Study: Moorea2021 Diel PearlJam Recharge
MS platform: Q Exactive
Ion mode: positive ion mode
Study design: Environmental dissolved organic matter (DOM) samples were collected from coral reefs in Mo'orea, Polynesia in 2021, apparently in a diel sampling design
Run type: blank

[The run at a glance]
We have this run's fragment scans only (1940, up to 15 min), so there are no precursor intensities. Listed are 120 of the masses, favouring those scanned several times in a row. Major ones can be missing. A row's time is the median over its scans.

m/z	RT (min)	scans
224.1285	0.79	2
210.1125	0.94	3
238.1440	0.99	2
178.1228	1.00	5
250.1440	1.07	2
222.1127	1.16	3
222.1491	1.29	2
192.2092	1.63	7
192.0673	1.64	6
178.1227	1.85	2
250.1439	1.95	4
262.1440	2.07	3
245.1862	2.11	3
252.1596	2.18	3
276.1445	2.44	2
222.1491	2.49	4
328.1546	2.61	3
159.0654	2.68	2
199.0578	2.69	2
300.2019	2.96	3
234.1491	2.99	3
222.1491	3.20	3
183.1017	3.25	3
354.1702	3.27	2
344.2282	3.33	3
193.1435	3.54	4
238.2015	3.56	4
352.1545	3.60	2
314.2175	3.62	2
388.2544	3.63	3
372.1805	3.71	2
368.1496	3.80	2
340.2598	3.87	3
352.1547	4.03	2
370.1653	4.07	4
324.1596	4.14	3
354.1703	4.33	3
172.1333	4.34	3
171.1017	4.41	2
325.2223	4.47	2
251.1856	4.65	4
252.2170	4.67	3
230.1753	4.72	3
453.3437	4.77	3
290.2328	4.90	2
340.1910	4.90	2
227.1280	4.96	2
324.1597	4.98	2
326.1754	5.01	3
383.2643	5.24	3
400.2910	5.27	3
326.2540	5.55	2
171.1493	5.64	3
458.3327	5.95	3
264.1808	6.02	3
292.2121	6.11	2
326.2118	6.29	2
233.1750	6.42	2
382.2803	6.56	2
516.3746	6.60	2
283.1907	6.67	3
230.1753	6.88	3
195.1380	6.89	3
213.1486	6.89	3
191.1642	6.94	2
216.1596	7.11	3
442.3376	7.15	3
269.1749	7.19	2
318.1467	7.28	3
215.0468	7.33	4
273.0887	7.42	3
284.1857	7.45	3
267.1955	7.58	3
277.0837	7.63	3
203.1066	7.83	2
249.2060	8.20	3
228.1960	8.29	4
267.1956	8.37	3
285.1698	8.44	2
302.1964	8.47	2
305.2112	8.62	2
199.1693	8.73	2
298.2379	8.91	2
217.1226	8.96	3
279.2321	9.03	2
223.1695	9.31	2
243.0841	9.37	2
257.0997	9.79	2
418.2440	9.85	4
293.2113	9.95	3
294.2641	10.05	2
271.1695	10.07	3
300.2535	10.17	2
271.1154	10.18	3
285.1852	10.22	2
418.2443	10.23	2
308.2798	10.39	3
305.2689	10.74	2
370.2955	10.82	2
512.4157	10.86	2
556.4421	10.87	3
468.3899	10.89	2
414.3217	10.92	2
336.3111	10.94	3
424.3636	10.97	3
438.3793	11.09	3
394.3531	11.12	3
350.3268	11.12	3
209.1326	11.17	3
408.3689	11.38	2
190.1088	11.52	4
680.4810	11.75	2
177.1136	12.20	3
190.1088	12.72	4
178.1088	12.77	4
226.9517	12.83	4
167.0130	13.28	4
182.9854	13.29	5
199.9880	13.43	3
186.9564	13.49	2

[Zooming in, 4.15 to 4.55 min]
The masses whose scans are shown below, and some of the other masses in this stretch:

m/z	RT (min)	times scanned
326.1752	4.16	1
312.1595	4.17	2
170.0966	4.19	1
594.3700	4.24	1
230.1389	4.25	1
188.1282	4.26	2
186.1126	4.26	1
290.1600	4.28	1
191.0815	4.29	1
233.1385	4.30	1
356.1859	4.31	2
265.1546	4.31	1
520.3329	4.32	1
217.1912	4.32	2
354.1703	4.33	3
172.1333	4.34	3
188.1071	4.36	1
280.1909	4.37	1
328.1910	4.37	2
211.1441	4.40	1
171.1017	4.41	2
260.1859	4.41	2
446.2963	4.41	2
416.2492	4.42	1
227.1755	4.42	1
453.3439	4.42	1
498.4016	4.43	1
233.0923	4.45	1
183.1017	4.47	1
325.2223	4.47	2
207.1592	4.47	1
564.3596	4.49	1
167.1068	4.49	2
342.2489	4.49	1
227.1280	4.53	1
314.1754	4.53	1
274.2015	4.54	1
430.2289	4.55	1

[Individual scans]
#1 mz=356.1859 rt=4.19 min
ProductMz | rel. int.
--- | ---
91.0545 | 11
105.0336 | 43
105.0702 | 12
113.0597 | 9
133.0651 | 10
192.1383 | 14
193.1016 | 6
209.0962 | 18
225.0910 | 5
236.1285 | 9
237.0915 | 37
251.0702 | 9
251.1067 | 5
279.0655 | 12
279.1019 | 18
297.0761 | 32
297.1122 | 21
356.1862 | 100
Ion formula C21H26NO4+; adduct and structure open.
Peak assignments: 356.1862 C21H26NO4+ (precursor) | 297.1122 C18H17O4+ loss of C3H9N | 279.1019 C18H15O3+ | 251.1067 C17H15O2+ loss of C4H11NO2 | 237.0915 C16H13O2+ loss of C5H13NO2 | 236.1285 C13H18NO3+ loss of C8H8O | 225.0910 C15H13O2+ loss of C6H13NO2 | 209.0962 C15H13O+ loss of C6H13NO3 | 193.1016 C15H13+ loss of C6H13NO4 | 192.1383 C12H18NO+ loss of C9H8O3 | 133.0651 C9H9O+ | 113.0597 C6H9O2+ | 105.0702 C8H9+ | 105.0336 C7H5O+ | 91.0545 C7H7+

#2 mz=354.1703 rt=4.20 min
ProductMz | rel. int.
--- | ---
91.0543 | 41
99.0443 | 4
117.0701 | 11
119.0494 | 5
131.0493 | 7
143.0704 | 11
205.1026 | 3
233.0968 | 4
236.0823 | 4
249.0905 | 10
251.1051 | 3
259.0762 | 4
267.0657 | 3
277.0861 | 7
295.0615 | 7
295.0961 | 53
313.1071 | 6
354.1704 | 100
Ion formula C21H24NO4+; adduct and structure open.
Peak assignments: 354.1704 C21H24NO4+ (precursor) | 295.0961 C18H15O4+ loss of C3H9N | 277.0861 C18H13O3+ | 267.0657 C16H11O4+ loss of C5H13N | 259.0762 C18H11O2+ | 249.0905 C17H13O2+ loss of C4H11NO2 | 233.0968 C17H13O+ loss of C4H11NO3 | 143.0704 C7H11O3+ | 131.0493 C9H7O+ | 119.0494 C8H7O+ | 117.0701 C9H9+ | 99.0443 C5H7O2+ | 91.0543 C7H7+

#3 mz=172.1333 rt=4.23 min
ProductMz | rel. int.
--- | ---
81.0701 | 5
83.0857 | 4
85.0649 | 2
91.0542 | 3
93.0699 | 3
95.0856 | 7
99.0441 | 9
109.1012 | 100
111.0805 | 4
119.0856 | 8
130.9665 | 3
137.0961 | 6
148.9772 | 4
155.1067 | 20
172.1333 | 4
Ion formula C9H18NO2+; adduct and structure open.
Peak assignments: 172.1333 C9H18NO2+ (precursor) | 155.1067 C9H15O2+ loss of NH3 | 137.0961 C9H13O+ loss of H2O + NH3 | 119.0856 C9H11+ loss of 2 H2O + NH3 | 111.0805 C7H11O+ loss of C2H7NO | 109.1012 C8H13+ loss of CH5NO2 | 99.0441 C5H7O2+ loss of C4H11N | 95.0856 C7H11+ loss of C2H7NO2 | 83.0857 C6H11+ loss of C3H7NO2 | 81.0701 C6H9+ loss of C3H9NO2

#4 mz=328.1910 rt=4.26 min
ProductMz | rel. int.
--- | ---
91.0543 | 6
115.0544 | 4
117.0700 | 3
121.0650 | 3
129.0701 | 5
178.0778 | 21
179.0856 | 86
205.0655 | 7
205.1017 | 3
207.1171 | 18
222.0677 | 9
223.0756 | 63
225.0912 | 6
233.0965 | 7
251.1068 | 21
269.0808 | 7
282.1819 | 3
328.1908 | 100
Ion formula C20H26NO3+; adduct and structure open.
Peak assignments: 328.1908 C20H26NO3+ (precursor) | 251.1068 C17H15O2+ | 233.0965 C17H13O+ | 225.0912 C15H13O2+ loss of C5H13NO | 207.1171 C16H15+ loss of C4H11NO3 | 179.0856 C14H11+ loss of C6H15NO3 | 178.0778 C14H10+• | 129.0701 C10H9+ loss of C10H17NO3 | 115.0544 C9H7+ | 91.0543 C7H7+

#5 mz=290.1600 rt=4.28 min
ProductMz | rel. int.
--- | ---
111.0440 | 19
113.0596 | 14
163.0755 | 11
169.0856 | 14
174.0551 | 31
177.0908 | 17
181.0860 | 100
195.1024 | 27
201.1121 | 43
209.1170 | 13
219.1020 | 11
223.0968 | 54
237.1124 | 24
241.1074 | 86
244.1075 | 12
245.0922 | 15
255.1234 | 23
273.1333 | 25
Ion formula C13H24NO6+; adduct and structure open.
Peak assignments: 273.1333 C13H21O6+ loss of NH3 | 255.1234 C13H19O5+ loss of H2O + NH3 | 241.1074 C12H17O5+ | 237.1124 C13H17O4+ loss of 2 H2O + NH3 | 223.0968 C12H15O4+ | 219.1020 C13H15O3+ | 209.1170 C12H17O3+ | 201.1121 C10H17O4+ loss of C3H7NO2 | 195.1024 C11H15O3+ | 181.0860 C10H13O3+ | 177.0908 C11H13O2+ | 174.0551 C10H8NO2+ | 169.0856 C9H13O3+ loss of C4H11NO3 | 163.0755 C10H11O2+ | 113.0596 C6H9O2+ loss of C7H15NO4 | 111.0440 C6H7O2+ loss of C7H17NO4

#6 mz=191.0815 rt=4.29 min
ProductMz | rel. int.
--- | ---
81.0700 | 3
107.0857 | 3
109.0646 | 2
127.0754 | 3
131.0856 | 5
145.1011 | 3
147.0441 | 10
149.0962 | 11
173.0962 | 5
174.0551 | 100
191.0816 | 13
Ion formula C10H11N2O2+; adduct and structure open. Class: Isoindoles and derivatives.
Peak assignments: 191.0816 C10H11N2O2+ (precursor) | 174.0551 C10H8NO2+ loss of NH3 | 147.0441 C9H7O2+ loss of CH4N2

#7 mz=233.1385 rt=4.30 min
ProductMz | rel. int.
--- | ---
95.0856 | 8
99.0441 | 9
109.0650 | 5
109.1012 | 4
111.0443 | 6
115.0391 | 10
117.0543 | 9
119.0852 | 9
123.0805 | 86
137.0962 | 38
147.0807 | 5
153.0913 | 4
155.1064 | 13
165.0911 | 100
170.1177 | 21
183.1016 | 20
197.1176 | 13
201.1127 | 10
C11H21O5+; most likely C11H20O5 as [M+H]+. No structure assigned.
Peak assignments: 201.1127 C10H17O4+ loss of CH4O | 197.1176 C11H17O3+ loss of 2 H2O | 183.1016 C10H15O3+ | 165.0911 C10H13O2+ | 155.1064 C9H15O2+ loss of C2H6O3 | 153.0913 C9H13O2+ | 147.0807 C10H11O+ | 137.0962 C9H13O+ | 123.0805 C8H11O+ | 119.0852 C9H11+ | 117.0543 C5H9O3+ loss of C6H12O2 | 115.0391 C5H7O3+ loss of C6H14O2 | 111.0443 C6H7O2+ | 109.1012 C8H13+ loss of C3H8O5 | 109.0650 C7H9O+ | 99.0441 C5H7O2+ loss of C6H14O3 | 95.0856 C7H11+ loss of C4H10O5

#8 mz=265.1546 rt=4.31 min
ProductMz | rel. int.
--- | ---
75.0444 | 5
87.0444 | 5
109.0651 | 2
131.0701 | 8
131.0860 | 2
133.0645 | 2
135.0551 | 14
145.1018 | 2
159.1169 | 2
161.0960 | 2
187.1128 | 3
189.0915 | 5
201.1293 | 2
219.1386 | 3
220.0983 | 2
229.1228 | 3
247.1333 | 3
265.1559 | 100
Best ion formula, uncertain: C14H21N2O3+. This spectrum alone may not be enough to confirm it.
Peak assignments: 265.1559 C14H21N2O3+ (precursor) | 189.0915 C12H13O2+ loss of C2H8N2O | 187.1128 C13H15O+ loss of CH6N2O2 | 161.0960 C11H13O+ loss of C3H8N2O2 | 159.1169 C12H15+ loss of C2H6N2O3 | 145.1018 C11H13+ loss of C3H8N2O3 | 135.0551 C7H7N2O+ loss of C7H14O2 | 133.0645 C9H9O+ loss of C5H12N2O2 | 131.0860 C10H11+ loss of C4H10N2O3 | 131.0701 C6H11O3+ loss of C8H10N2 | 109.0651 C7H9O+ loss of C7H12N2O2 | 87.0444 C4H7O2+ loss of C10H14N2O | 75.0444 C3H7O2+ loss of C11H14N2O

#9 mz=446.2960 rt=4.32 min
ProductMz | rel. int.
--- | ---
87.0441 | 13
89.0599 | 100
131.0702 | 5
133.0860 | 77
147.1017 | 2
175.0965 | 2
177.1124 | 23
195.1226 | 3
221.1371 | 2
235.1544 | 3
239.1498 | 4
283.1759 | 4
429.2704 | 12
C19H44NO10+; most likely C19H40O10 as [M+NH4]+. No structure assigned. Class: Organooxygen compounds.
Peak assignments: 429.2704 C19H41O10+ loss of NH3 | 239.1498 C10H23O6+ | 177.1124 C8H17O4+ | 133.0860 C6H13O3+ | 131.0702 C6H11O3+ | 89.0599 C4H9O2+ | 87.0441 C4H7O2+
Structure candidates for C19H40O10 [M+NH4]+, most likely first: 27% CC(O)COCCOCCOCCOCCOCCOCCOCCOCCO | 9% CC(CO)OCCOCCOCCOCCOCCOCCOCCOCCO (in silico) | 7% nonaethylene glycol monomethyl ether, COCCOCCOCCOCCOCCOCCOCCOCCOCCO | 4% OCCCOCCOCCOCCOCCOCCOCCOCCOCCO (in silico) | 53% none of these

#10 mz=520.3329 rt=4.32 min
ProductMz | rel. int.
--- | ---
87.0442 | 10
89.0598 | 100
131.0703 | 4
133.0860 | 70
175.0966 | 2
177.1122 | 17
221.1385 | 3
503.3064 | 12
undecaethylene glycol, C22H46O12, [M+NH4]+, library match (level 2). SMILES OCCOCCOCCOCCOCCOCCOCCOCCOCCOCCOCCO. Belongs to Organic oxygen compounds > Organooxygen compounds.
Peak assignments: 503.3064 C22H47O12+ loss of NH3 | 221.1385 C10H21O5+ from *CCOCCOCCOCCOCCO | 177.1122 C8H17O4+ from *CCOCCOCCOCCO | 175.0966 C8H15O4+ | 133.0860 C6H13O3+ from *CCOCCOCCO | 131.0703 C6H11O3+ | 89.0598 C4H9O2+ from *CCOCCO | 87.0442 C4H7O2+

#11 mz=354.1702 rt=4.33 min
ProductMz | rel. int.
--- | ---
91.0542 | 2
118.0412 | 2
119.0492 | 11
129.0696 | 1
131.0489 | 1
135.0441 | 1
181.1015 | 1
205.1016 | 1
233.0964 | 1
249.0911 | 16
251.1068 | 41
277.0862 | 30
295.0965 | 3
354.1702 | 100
Ion formula C21H24NO4+; adduct and structure open.
Peak assignments: 354.1702 C21H24NO4+ (precursor) | 295.0965 C18H15O4+ loss of C3H9N | 277.0862 C18H13O3+ | 251.1068 C17H15O2+ loss of C4H9NO2 | 249.0911 C17H13O2+ loss of C4H11NO2 | 119.0492 C8H7O+

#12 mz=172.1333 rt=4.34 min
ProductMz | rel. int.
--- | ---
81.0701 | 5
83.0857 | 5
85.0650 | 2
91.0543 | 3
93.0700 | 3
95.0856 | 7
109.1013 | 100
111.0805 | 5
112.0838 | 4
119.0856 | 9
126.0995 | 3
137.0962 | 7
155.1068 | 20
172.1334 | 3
Ion formula C9H18NO2+; adduct and structure open.
Peak assignments: 172.1334 C9H18NO2+ (precursor) | 155.1068 C9H15O2+ loss of NH3 | 137.0962 C9H13O+ loss of H2O + NH3 | 119.0856 C9H11+ loss of 2 H2O + NH3 | 111.0805 C7H11O+ loss of C2H7NO | 109.1013 C8H13+ loss of CH5NO2 | 95.0856 C7H11+ loss of C2H7NO2 | 83.0857 C6H11+ loss of C3H7NO2 | 81.0701 C6H9+ loss of C3H9NO2

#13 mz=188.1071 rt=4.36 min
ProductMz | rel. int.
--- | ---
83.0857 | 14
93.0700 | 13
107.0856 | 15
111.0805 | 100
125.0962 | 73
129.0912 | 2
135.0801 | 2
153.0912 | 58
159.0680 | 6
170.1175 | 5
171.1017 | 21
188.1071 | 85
Best ion formula, uncertain: C12H14NO+.

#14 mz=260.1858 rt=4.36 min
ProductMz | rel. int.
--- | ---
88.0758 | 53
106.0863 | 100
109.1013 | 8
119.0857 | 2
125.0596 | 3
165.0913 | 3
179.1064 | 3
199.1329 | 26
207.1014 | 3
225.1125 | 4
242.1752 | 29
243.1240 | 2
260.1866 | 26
Ion formula C13H26NO4+; adduct and structure open. Class: Fatty Acyls.
Peak assignments: 260.1866 C13H26NO4+ (precursor) | 242.1752 C13H24NO3+ loss of H2O | 199.1329 C11H19O3+ loss of C2H7NO | 109.1013 C8H13+ loss of C5H13NO4 | 106.0863 C4H12NO2+ loss of C9H14O2 | 88.0758 C4H10NO+ loss of C9H16O3

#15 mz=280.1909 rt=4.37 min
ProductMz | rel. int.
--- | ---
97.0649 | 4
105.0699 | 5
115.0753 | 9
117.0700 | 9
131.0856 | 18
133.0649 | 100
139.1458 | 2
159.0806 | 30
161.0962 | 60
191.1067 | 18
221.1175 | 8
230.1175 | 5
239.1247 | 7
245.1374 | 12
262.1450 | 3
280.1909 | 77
Ion formula C16H26NO3+; adduct and structure open.
Peak assignments: 280.1909 C16H26NO3+ (precursor) | 221.1175 C13H17O3+ loss of C3H9N | 191.1067 C12H15O2+ loss of C4H11NO | 161.0962 C11H13O+ loss of C5H13NO2 | 133.0649 C9H9O+ loss of C7H17NO2 | 131.0856 C10H11+ loss of C6H15NO3 | 117.0700 C9H9+ loss of C7H17NO3 | 115.0753 C6H11O2+ loss of C10H15NO | 105.0699 C8H9+ loss of C8H17NO3

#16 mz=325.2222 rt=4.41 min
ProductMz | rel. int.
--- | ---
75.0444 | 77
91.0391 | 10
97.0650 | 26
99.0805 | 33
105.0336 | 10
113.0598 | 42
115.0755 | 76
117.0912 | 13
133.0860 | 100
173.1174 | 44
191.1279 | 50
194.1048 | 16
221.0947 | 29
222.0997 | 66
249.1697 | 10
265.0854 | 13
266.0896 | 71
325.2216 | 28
C15H33O7+; most likely C15H32O7 as [M+H]+. No structure assigned.
Peak assignments: 325.2216 C15H33O7+ (precursor) | 249.1697 C12H25O5+ loss of C3H8O2 | 191.1279 C9H19O4+ loss of C6H14O3 | 173.1174 C9H17O3+ | 133.0860 C6H13O3+ loss of C9H20O4 | 117.0912 C6H13O2+ | 115.0755 C6H11O2+ | 113.0598 C6H9O2+ | 105.0336 C7H5O+ | 99.0805 C6H11O+ | 97.0650 C6H9O+ | 91.0391 C3H7O3+ | 75.0444 C3H7O2+
Structure candidates for C15H32O7 [M+H]+, most likely first: 10% CC(O)COCC(COCC(C)OCC(C)O)OCC(C)O | 90% none of these

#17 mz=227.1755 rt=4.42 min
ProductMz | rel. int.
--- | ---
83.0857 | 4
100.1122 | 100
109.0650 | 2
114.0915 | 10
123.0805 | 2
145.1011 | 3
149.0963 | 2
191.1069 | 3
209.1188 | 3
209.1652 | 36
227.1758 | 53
Ion formula C12H23N2O2+; adduct and structure open.
Peak assignments: 227.1758 C12H23N2O2+ (precursor) | 209.1652 C12H21N2O+ loss of H2O | 114.0915 C6H12NO+ loss of C6H11NO | 100.1122 C6H14N+ loss of C6H9NO2 | 83.0857 C6H11+ loss of C6H12N2O2

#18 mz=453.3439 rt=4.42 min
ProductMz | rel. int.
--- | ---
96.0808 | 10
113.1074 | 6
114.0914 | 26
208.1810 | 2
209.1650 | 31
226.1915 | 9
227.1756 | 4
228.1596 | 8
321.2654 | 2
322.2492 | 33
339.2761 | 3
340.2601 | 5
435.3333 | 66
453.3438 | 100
Ion formula C24H45N4O4+; adduct and structure open. Class: Lactams.
Peak assignments: 453.3438 C24H45N4O4+ (precursor) | 435.3333 C24H43N4O3+ loss of H2O | 340.2601 C18H34N3O3+ loss of C6H11NO | 339.2761 C18H35N4O2+ loss of C6H10O2 | 322.2492 C18H32N3O2+ loss of C6H13NO2 | 228.1596 C12H22NO3+ | 227.1756 C12H23N2O2+ | 226.1915 C12H24N3O+ | 209.1650 C12H21N2O+ | 114.0914 C6H12NO+ | 113.1074 C6H13N2+ | 96.0808 C6H10N+

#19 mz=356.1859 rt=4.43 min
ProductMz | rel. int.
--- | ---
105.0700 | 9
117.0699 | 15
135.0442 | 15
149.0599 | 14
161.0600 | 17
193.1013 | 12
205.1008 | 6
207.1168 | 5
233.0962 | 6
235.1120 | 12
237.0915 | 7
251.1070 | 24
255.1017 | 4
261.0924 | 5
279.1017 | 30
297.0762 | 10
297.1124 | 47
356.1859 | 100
Ion formula C21H26NO4+; adduct and structure open.
Peak assignments: 356.1859 C21H26NO4+ (precursor) | 297.1124 C18H17O4+ loss of C3H9N | 279.1017 C18H15O3+ | 255.1017 C16H15O3+ loss of C5H11NO | 251.1070 C17H15O2+ loss of C4H11NO2 | 237.0915 C16H13O2+ loss of C5H13NO2 | 235.1120 C17H15O+ loss of C4H11NO3 | 207.1168 C16H15+ loss of C5H11NO4 | 205.1008 C16H13+ loss of C5H13NO4 | 193.1013 C15H13+ loss of C6H13NO4 | 161.0600 C10H9O2+ loss of C11H17NO2 | 149.0599 C9H9O2+ | 135.0442 C8H7O2+ | 117.0699 C9H9+ | 105.0700 C8H9+

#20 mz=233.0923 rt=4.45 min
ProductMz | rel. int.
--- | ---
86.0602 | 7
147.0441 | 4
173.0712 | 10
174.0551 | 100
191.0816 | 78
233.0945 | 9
C12H13N2O3+; most likely C12H12N2O3 as [M+H]+. No structure assigned.
Peak assignments: 233.0945 C12H13N2O3+ (precursor) | 191.0816 C10H11N2O2+ loss of C2H2O | 174.0551 C10H8NO2+ loss of C2H5NO | 173.0712 C10H9N2O+ loss of C2H4O2 | 86.0602 C4H8NO+ loss of C8H5NO2

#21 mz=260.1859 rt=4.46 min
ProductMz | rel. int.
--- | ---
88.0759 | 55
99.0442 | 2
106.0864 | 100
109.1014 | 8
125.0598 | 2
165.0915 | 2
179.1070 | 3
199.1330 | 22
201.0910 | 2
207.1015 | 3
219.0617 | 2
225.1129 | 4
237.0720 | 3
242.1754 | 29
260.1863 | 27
Ion formula C13H26NO4+; adduct and structure open. Class: Fatty Acyls.
Peak assignments: 260.1863 C13H26NO4+ (precursor) | 242.1754 C13H24NO3+ loss of H2O | 199.1330 C11H19O3+ loss of C2H7NO | 109.1014 C8H13+ loss of C5H13NO4 | 106.0864 C4H12NO2+ loss of C9H14O2 | 88.0759 C4H10NO+ loss of C9H16O3

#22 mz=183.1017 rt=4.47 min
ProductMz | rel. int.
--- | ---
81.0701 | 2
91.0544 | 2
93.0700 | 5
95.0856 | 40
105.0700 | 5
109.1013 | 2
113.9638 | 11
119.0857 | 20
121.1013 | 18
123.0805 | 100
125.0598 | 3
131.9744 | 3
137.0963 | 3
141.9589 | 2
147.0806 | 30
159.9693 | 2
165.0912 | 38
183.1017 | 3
C10H15O3+; most likely C10H14O3 as [M+H]+. No structure assigned.
Peak assignments: 183.1017 C10H15O3+ (precursor) | 165.0912 C10H13O2+ loss of H2O | 147.0806 C10H11O+ loss of 2 H2O | 123.0805 C8H11O+ loss of C2H4O2 | 121.1013 C9H13+ loss of CH2O3 | 119.0857 C9H11+ loss of CH2O2 + H2O | 105.0700 C8H9+ loss of C2H6O3 | 95.0856 C7H11+ loss of C3H4O3 | 93.0700 C7H9+ loss of C3H6O3

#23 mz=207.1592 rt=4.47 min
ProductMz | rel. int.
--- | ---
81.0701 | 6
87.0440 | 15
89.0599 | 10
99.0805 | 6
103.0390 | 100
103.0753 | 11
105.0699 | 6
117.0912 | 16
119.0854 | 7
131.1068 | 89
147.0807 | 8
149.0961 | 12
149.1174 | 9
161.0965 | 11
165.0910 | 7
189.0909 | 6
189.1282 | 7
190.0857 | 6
C10H23O4+; most likely C10H22O4 as [M+H]+. No structure assigned.
Peak assignments: 149.1174 C7H17O3+ loss of C3H6O | 131.1068 C7H15O2+ loss of C3H8O2 | 119.0854 C9H11+ | 117.0912 C6H13O2+ loss of C4H10O2 | 105.0699 C8H9+ | 103.0753 C5H11O2+ loss of C5H12O2 | 103.0390 C4H7O3+ | 99.0805 C6H11O+ | 89.0599 C4H9O2+ loss of C6H14O2 | 87.0440 C4H7O2+ | 81.0701 C6H9+

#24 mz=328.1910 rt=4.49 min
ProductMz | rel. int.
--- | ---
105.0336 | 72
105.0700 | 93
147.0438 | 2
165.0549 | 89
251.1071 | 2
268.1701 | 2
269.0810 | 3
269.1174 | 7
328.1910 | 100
Ion formula C20H26NO3+; adduct and structure open.
Peak assignments: 328.1910 C20H26NO3+ (precursor) | 269.1174 C17H17O3+ loss of C3H9N | 165.0549 C9H9O3+ loss of C11H17N | 105.0700 C8H9+ | 105.0336 C7H5O+

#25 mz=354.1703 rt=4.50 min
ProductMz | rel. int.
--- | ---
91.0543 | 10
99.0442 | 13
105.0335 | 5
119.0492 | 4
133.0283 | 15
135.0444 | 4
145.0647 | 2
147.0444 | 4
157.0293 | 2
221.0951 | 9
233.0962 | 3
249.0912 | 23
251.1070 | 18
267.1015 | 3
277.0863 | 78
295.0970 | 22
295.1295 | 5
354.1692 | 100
Ion formula C21H24NO4+; adduct and structure open.
Peak assignments: 354.1692 C21H24NO4+ (precursor) | 295.0970 C18H15O4+ loss of C3H9N | 277.0863 C18H13O3+ | 251.1070 C17H15O2+ loss of C4H9NO2 | 249.0912 C17H13O2+ loss of C4H11NO2 | 233.0962 C17H13O+ loss of C4H11NO3 | 147.0444 C9H7O2+ | 135.0444 C8H7O2+ | 133.0283 C8H5O2+ | 119.0492 C8H7O+ | 105.0335 C7H5O+ | 99.0442 C5H7O2+ | 91.0543 C7H7+

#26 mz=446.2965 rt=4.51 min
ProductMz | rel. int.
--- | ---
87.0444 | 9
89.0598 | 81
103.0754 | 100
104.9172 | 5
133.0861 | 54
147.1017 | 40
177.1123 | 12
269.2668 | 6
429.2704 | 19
C19H44NO10+; most likely C19H40O10 as [M+NH4]+. No structure assigned. Class: Organooxygen compounds.
Peak assignments: 429.2704 C19H41O10+ loss of NH3 | 177.1123 C8H17O4+ | 147.1017 C7H15O3+ | 133.0861 C6H13O3+ | 103.0754 C5H11O2+ | 89.0598 C4H9O2+ | 87.0444 C4H7O2+
Structure candidates for C19H40O10 [M+NH4]+, most likely first: 50% nonaethylene glycol monomethyl ether, COCCOCCOCCOCCOCCOCCOCCOCCOCCO | 50% none of these

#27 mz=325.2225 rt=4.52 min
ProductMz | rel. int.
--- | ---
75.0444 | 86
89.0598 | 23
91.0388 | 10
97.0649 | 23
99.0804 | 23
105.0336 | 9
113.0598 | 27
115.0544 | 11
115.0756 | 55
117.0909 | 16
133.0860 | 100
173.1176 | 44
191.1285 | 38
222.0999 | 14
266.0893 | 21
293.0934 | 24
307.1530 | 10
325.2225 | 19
C15H33O7+; most likely C15H32O7 as [M+H]+. No structure assigned.
Peak assignments: 325.2225 C15H33O7+ (precursor) | 191.1285 C9H19O4+ loss of C6H14O3 | 173.1176 C9H17O3+ | 133.0860 C6H13O3+ loss of C9H20O4 | 117.0909 C6H13O2+ | 115.0756 C6H11O2+ | 115.0544 C9H7+ | 113.0598 C6H9O2+ | 105.0336 C7H5O+ | 99.0804 C6H11O+ | 97.0649 C6H9O+ | 91.0388 C3H7O3+ | 89.0598 C4H9O2+ | 75.0444 C3H7O2+
Structure candidates for C15H32O7 [M+H]+, most likely first: 10% CC(O)COCC(COCC(C)OCC(C)O)OCC(C)O | 90% none of these

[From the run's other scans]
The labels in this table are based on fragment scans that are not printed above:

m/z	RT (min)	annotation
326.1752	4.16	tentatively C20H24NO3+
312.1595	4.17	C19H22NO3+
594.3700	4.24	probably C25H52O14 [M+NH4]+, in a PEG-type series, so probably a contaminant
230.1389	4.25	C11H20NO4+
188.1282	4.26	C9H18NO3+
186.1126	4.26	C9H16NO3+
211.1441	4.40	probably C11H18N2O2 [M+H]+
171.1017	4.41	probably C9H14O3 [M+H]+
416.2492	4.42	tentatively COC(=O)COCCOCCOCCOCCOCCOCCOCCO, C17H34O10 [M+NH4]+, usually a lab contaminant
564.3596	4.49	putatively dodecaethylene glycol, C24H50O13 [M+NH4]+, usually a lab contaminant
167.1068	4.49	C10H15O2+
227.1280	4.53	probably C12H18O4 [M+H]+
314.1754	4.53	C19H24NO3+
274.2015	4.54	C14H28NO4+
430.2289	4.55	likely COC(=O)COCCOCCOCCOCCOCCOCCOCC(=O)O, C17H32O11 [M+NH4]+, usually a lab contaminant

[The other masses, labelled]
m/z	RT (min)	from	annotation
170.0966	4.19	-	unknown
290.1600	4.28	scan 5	C13H24NO6+
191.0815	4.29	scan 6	C10H11N2O2+
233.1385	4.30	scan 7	probably C11H20O5 [M+H]+
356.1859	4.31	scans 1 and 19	C21H26NO4+
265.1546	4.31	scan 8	tentatively C14H21N2O3+
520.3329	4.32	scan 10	putatively undecaethylene glycol, C22H46O12 [M+NH4]+, usually a lab contaminant
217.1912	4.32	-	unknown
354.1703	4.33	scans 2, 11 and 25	C21H24NO4+
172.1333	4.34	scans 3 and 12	C9H18NO2+
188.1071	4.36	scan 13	tentatively C12H14NO+
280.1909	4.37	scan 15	C16H26NO3+
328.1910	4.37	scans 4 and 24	C20H26NO3+
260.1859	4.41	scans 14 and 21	C13H26NO4+
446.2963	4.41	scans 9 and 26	probably C19H40O10 [M+NH4]+, in a PEG-type series, so probably a contaminant
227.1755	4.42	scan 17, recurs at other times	C12H23N2O2+ (perhaps background, or a peak's tail)
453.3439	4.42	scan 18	C24H45N4O4+
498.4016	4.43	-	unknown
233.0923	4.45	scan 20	probably C12H12N2O3 [M+H]+
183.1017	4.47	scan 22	probably C10H14O3 [M+H]+
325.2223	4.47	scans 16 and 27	probably C15H32O7 [M+H]+
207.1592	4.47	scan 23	probably C10H22O4 [M+H]+
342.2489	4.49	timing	probably [M+NH4]+ of the molecule that gives 325.2223 (C15H32O7)

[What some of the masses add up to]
- At 4.47 min, 2 masses probably come from one molecule, C15H32O7: 325.2223 [M+H]+ and 342.2489 [M+NH4]+.